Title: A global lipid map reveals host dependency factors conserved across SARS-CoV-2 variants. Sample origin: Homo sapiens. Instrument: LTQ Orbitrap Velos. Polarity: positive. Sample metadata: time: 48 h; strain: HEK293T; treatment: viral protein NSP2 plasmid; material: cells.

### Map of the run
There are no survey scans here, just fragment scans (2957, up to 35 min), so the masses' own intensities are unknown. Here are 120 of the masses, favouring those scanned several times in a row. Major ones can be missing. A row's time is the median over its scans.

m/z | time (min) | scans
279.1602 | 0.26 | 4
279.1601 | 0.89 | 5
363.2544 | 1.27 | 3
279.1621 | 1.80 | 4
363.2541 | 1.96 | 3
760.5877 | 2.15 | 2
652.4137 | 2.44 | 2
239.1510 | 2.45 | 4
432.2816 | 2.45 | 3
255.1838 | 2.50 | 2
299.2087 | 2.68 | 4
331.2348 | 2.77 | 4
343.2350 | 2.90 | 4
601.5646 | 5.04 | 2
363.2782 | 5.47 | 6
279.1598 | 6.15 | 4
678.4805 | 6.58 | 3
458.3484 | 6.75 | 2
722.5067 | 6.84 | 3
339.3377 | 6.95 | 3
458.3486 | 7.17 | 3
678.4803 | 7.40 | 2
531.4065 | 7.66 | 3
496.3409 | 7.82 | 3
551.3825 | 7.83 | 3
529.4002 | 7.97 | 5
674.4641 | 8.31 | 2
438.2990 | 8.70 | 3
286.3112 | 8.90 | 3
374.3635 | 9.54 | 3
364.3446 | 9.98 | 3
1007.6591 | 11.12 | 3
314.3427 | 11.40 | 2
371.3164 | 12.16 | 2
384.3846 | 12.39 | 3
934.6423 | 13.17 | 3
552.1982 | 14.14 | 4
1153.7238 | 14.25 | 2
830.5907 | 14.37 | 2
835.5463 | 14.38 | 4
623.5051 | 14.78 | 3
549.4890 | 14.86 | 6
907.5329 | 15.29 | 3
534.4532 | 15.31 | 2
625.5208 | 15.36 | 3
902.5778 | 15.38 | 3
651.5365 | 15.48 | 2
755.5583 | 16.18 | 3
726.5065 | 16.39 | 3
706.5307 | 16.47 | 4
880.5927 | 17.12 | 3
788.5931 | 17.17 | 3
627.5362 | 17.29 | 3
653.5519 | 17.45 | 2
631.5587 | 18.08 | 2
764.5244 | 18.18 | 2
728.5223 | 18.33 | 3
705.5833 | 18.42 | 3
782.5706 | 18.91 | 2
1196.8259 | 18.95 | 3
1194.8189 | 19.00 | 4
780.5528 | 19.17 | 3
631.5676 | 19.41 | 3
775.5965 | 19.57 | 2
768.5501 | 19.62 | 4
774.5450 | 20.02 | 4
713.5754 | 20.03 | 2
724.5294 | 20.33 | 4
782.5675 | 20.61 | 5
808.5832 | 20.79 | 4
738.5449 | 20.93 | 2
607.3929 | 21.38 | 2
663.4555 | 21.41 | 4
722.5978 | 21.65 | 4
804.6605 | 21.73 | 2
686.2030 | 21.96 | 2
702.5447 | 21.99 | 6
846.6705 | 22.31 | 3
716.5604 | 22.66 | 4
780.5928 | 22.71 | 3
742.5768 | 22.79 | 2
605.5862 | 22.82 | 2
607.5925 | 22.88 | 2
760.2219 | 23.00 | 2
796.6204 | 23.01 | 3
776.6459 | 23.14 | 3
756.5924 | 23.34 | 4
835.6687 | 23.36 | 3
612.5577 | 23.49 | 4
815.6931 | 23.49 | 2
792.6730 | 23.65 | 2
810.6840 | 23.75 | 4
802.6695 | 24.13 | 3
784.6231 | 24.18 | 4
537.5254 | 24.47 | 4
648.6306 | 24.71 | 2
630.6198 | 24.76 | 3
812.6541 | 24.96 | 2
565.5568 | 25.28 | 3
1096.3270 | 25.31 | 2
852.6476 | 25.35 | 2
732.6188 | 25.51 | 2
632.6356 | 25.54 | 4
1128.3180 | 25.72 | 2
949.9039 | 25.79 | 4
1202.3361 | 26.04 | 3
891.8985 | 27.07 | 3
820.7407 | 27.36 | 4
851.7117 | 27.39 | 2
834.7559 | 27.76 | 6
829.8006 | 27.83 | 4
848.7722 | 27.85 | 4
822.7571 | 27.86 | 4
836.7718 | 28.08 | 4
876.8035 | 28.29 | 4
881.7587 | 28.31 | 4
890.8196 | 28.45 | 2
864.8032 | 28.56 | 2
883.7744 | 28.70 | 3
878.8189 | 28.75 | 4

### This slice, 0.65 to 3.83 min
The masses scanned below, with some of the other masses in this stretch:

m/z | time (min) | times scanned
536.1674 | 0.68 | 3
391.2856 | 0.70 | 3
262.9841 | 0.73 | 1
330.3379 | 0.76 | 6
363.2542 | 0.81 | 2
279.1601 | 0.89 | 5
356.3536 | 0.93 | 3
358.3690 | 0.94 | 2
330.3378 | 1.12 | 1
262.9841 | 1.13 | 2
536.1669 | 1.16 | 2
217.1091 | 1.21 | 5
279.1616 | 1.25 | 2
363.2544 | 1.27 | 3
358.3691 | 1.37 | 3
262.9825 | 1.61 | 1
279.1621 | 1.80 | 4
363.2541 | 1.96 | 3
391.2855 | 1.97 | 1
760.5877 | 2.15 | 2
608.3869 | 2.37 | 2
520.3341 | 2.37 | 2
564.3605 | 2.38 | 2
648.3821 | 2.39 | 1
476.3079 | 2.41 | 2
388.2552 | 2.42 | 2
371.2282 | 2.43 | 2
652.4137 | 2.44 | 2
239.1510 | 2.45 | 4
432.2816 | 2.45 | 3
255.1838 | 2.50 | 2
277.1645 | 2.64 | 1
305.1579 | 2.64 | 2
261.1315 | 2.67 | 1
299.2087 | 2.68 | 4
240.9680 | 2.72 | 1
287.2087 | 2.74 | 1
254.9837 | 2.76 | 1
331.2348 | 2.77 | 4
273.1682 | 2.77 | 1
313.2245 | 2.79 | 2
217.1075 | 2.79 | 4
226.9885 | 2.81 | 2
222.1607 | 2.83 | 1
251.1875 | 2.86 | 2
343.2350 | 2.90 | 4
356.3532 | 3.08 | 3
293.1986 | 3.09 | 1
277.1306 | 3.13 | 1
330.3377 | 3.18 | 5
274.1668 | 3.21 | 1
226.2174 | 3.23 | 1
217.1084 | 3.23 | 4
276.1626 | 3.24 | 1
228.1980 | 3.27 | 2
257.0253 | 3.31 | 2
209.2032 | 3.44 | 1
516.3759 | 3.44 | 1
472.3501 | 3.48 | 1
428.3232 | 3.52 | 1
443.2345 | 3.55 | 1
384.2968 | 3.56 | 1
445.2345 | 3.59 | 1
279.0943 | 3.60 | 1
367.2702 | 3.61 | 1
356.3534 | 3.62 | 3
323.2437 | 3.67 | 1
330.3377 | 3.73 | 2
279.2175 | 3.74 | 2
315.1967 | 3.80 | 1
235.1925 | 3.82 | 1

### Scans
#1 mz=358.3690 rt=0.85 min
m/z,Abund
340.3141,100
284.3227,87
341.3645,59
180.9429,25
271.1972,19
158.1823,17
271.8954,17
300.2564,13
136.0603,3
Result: Tentative composition C22H48NO2+. Some main peaks are unassigned, so the spectrum may be mixed.

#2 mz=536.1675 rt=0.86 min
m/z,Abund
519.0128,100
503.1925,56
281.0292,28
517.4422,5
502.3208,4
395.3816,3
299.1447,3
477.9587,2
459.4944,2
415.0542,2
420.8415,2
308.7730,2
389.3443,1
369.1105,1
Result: Reads as siloxane background ion. A better scan would help confirm this.

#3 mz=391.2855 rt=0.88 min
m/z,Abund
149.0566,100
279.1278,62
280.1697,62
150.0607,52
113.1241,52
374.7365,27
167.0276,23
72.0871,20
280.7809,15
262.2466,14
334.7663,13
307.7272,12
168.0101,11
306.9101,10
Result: Tentative composition C24H39O4+. A better scan would help confirm this. Some main peaks are unassigned, so the spectrum may be mixed.

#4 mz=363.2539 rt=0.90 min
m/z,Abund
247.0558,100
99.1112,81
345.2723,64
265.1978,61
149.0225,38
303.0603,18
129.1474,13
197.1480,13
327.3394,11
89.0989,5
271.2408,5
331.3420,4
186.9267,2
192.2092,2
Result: Composition C22H35O4+; not identified further. A better scan would help confirm this. Some main peaks are unassigned, so the spectrum may be mixed.

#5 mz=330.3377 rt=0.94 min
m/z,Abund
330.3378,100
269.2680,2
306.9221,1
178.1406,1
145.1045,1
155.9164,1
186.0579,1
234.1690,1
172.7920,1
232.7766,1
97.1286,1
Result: Composition C20H44NO2+; not identified further. A better scan would help confirm this.

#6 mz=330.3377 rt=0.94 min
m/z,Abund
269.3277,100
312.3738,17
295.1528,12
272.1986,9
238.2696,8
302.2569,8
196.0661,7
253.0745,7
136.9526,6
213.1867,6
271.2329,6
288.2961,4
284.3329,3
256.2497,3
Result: Tentative composition C20H44NO2+. A better scan would help confirm this.

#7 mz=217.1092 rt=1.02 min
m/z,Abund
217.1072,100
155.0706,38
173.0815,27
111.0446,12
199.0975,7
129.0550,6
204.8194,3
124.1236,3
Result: Small ions: 173.0815 C8H13O4+, 155.0706 C8H11O3+, 129.0550 C6H9O3+, 111.0446 C6H7O2+.

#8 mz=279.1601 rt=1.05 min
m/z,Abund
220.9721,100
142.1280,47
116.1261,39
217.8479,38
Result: Tentative composition C16H23O4+. A better scan would help confirm this.

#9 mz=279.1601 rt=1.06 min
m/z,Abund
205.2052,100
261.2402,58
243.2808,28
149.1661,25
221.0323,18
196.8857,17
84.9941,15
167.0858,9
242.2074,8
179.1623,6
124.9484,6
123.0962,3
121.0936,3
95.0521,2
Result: Tentative composition C16H23O4+. A better scan would help confirm this. Some main peaks are unassigned, so the spectrum may be mixed.

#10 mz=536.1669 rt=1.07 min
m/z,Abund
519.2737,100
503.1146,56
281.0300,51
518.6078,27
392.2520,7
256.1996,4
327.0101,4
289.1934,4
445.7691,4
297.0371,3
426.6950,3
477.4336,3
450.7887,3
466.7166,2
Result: Reads as siloxane background ion. A better scan would help confirm this.

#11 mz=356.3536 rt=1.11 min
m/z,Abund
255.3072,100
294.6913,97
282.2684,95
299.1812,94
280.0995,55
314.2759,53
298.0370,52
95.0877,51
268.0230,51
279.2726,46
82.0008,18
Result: Composition C22H46NO2+; not identified further. A better scan would help confirm this. Some main peaks are unassigned, so the spectrum may be mixed.

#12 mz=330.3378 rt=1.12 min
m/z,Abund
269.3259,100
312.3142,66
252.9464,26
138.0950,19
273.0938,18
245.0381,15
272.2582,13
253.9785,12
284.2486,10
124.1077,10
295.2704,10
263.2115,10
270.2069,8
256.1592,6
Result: Tentative composition C20H44NO2+. A better scan would help confirm this. Some main peaks are unassigned, so the spectrum may be mixed.

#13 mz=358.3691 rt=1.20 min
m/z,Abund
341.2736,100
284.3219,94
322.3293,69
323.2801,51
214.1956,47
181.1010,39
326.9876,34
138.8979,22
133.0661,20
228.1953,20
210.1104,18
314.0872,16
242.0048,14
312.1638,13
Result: Tentative composition C22H48NO2+. A better scan would help confirm this. Some main peaks are unassigned, so the spectrum may be mixed.

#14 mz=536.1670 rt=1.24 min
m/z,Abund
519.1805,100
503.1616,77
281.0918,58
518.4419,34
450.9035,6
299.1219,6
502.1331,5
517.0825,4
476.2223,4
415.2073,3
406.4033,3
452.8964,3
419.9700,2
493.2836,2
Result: Reads as siloxane background ion. A better scan would help confirm this.

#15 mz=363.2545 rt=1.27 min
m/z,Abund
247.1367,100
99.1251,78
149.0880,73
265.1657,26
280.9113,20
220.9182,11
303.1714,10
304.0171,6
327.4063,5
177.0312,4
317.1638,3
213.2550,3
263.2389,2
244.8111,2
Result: Tentative composition C22H35O4+. A better scan would help confirm this. Some main peaks are unassigned, so the spectrum may be mixed.

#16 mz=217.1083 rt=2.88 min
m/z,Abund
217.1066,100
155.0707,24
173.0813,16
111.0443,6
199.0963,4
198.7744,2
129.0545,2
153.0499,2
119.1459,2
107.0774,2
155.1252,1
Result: Small ions: 173.0813 C8H13O4+, 155.0707 C8H11O3+, 129.0545 C6H9O3+, 111.0443 C6H7O2+.

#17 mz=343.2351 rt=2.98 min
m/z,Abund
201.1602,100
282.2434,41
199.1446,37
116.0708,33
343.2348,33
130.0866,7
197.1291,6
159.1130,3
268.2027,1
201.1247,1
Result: Small ions: 130.0866 C6H12NO2+, 116.0708 C5H10NO2+.

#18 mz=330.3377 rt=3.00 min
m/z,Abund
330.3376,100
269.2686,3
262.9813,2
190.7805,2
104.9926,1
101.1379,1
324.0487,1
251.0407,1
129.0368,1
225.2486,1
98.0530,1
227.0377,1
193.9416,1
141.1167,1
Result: Tentative composition C20H44NO2+. A better scan would help confirm this.

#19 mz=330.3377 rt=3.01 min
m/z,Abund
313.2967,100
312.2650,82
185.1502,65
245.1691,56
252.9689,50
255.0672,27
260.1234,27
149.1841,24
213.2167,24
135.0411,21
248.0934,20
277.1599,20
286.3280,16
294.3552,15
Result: Tentative composition C20H44NO2+. A better scan would help confirm this. Some main peaks are unassigned, so the spectrum may be mixed.

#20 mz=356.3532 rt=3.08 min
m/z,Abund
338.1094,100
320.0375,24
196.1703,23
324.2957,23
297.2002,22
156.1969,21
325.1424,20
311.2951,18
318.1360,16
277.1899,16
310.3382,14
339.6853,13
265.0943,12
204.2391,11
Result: Tentative composition C22H46NO2+. Some main peaks are unassigned, so the spectrum may be mixed.

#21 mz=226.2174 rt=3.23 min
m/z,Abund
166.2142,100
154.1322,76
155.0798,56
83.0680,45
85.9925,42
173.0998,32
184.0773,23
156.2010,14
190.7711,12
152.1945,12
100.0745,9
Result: Tentative composition C14H28NO+. May be an in-source fragment. Some main peaks are unassigned, so the spectrum may be mixed.

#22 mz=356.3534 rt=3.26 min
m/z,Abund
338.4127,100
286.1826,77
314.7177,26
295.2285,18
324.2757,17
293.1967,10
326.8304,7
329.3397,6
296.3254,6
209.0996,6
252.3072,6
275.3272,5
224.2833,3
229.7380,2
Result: Composition C22H46NO2+; not identified further. A better scan would help confirm this. Some main peaks are unassigned, so the spectrum may be mixed.

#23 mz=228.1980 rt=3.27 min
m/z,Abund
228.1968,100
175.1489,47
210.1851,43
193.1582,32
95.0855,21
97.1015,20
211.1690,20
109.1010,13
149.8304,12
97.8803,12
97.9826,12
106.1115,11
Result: Small ions: 97.1015 C7H13+.

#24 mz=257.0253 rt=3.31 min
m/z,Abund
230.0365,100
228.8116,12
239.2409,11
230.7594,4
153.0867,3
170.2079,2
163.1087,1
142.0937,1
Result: Tentative composition C11H11Cl2N2O+. A better scan would help confirm this. Some main peaks are unassigned, so the spectrum may be mixed.

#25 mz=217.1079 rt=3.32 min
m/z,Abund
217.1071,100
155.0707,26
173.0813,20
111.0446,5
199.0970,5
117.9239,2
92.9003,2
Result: Neutral losses: H2O to 199.0970. Formula candidates: C10H17O5+, score 0.88. If right, neutral C10H16O5, [M+H]+. Under C10H17O5+: fragment formulas: 199.0970 C10H15O4+, 173.0813 C8H13O4+, 155.0707 C8H11O3+, 111.0446 C6H7O2+.

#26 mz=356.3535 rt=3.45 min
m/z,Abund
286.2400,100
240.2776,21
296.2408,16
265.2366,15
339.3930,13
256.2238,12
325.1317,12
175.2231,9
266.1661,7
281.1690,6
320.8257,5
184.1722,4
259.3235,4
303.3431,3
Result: Tentative composition C22H46NO2+. A better scan would help confirm this. Some main peaks are unassigned, so the spectrum may be mixed.

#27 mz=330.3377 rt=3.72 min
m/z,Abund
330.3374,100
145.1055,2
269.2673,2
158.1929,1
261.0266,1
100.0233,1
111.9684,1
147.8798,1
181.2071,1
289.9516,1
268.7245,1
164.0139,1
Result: Tentative composition C20H44NO2+. A better scan would help confirm this.

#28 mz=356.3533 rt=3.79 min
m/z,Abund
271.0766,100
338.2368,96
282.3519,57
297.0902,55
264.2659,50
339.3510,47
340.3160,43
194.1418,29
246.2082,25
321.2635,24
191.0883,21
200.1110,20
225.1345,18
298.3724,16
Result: Tentative composition C22H46NO2+. A better scan would help confirm this. Some main peaks are unassigned, so the spectrum may be mixed.

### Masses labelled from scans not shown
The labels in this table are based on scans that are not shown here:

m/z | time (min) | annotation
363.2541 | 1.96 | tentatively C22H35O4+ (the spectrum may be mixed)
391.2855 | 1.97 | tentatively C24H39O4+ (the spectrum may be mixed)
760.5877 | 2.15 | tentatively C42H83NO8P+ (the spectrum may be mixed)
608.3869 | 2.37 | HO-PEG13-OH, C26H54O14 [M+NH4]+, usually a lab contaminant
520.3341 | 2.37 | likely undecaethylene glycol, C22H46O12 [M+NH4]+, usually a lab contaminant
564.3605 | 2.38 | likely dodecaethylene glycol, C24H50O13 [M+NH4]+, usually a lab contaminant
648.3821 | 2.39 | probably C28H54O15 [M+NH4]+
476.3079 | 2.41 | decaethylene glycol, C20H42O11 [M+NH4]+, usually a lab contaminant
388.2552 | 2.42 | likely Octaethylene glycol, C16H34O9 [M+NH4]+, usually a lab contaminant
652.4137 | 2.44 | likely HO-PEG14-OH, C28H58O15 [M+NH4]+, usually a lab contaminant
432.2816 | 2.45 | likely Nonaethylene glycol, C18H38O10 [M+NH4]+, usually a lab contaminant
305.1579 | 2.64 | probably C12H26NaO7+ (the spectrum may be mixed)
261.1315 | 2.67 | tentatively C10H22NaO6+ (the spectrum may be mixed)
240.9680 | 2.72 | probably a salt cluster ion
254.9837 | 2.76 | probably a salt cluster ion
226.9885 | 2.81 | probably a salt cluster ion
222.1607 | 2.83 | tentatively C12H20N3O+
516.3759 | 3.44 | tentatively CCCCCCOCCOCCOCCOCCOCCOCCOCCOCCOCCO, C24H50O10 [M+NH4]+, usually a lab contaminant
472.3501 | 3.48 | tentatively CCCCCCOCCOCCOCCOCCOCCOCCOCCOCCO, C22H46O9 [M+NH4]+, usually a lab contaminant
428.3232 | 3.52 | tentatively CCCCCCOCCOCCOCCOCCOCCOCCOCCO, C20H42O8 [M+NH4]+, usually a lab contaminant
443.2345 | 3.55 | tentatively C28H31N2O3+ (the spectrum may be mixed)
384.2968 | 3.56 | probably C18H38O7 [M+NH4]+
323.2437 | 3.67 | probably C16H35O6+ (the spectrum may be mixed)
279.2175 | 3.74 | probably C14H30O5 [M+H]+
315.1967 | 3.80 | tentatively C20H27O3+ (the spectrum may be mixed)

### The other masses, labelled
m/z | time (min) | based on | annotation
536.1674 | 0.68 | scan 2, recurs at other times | probably a siloxane background ion (perhaps background, or a peak's tail)
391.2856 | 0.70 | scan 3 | tentatively C24H39O4+ (the spectrum may be mixed)
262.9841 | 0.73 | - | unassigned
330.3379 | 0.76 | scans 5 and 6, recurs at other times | probably C20H44NO2+ (perhaps background, or a peak's tail)
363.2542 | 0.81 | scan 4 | probably C22H35O4+ (the spectrum may be mixed)
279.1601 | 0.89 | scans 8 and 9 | tentatively C16H23O4+
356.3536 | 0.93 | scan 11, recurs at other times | probably C22H46NO2+ (the spectrum may be mixed) (perhaps background, or a peak's tail)
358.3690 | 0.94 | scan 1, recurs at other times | tentatively C22H48NO2+ (the spectrum may be mixed) (perhaps background, or a peak's tail)
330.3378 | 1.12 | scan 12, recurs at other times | tentatively C20H44NO2+ (the spectrum may be mixed) (perhaps background, or a peak's tail)
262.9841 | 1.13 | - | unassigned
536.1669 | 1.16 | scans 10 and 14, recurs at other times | probably a siloxane background ion (perhaps background, or a peak's tail)
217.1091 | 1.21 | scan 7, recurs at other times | unassigned (perhaps background, or a peak's tail)
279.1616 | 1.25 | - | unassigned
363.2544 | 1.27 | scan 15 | tentatively C22H35O4+ (the spectrum may be mixed)
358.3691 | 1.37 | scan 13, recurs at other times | tentatively C22H48NO2+ (the spectrum may be mixed) (perhaps background, or a peak's tail)
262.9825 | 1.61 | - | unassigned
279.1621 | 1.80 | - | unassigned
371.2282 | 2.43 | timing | probably [M+H]+ of the molecule that gives 388.2552 (likely Octaethylene glycol), usually a lab contaminant
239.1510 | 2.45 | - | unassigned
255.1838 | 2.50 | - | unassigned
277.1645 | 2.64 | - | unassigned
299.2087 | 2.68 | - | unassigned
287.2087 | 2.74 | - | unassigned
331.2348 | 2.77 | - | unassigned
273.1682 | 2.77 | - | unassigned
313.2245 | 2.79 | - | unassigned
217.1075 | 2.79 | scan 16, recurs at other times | unassigned (perhaps background, or a peak's tail)
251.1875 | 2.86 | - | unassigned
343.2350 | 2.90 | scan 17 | unassigned
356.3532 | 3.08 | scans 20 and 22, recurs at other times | tentatively C22H46NO2+ (the spectrum may be mixed) (perhaps background, or a peak's tail)
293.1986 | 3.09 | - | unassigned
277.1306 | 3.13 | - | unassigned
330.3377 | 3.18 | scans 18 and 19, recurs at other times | tentatively C20H44NO2+ (perhaps background, or a peak's tail)
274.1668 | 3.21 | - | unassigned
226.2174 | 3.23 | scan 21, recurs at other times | tentatively C14H28NO+ (the spectrum may be mixed) (perhaps background, or a peak's tail)
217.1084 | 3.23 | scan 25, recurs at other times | unassigned (perhaps background, or a peak's tail)
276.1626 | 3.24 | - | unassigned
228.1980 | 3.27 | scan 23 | unassigned
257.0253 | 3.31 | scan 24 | tentatively C11H11Cl2N2O+ (the spectrum may be mixed)
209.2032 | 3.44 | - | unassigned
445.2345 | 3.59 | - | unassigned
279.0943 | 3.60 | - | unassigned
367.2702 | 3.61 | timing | probably [M+H]+ of the molecule that gives 384.2968 (C18H38O7)
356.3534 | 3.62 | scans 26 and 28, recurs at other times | tentatively C22H46NO2+ (the spectrum may be mixed) (perhaps background, or a peak's tail)
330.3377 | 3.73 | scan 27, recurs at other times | tentatively C20H44NO2+ (perhaps background, or a peak's tail)
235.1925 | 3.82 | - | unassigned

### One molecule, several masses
- At 2.42 min, 2 masses probably come from one molecule, likely Octaethylene glycol (C16H34O9), usually a lab contaminant: 388.2552 [M+NH4]+ and 371.2282 [M+H]+.
- At 3.56 min, 2 masses probably come from one molecule, C18H38O7: 384.2968 [M+NH4]+ and 367.2702 [M+H]+.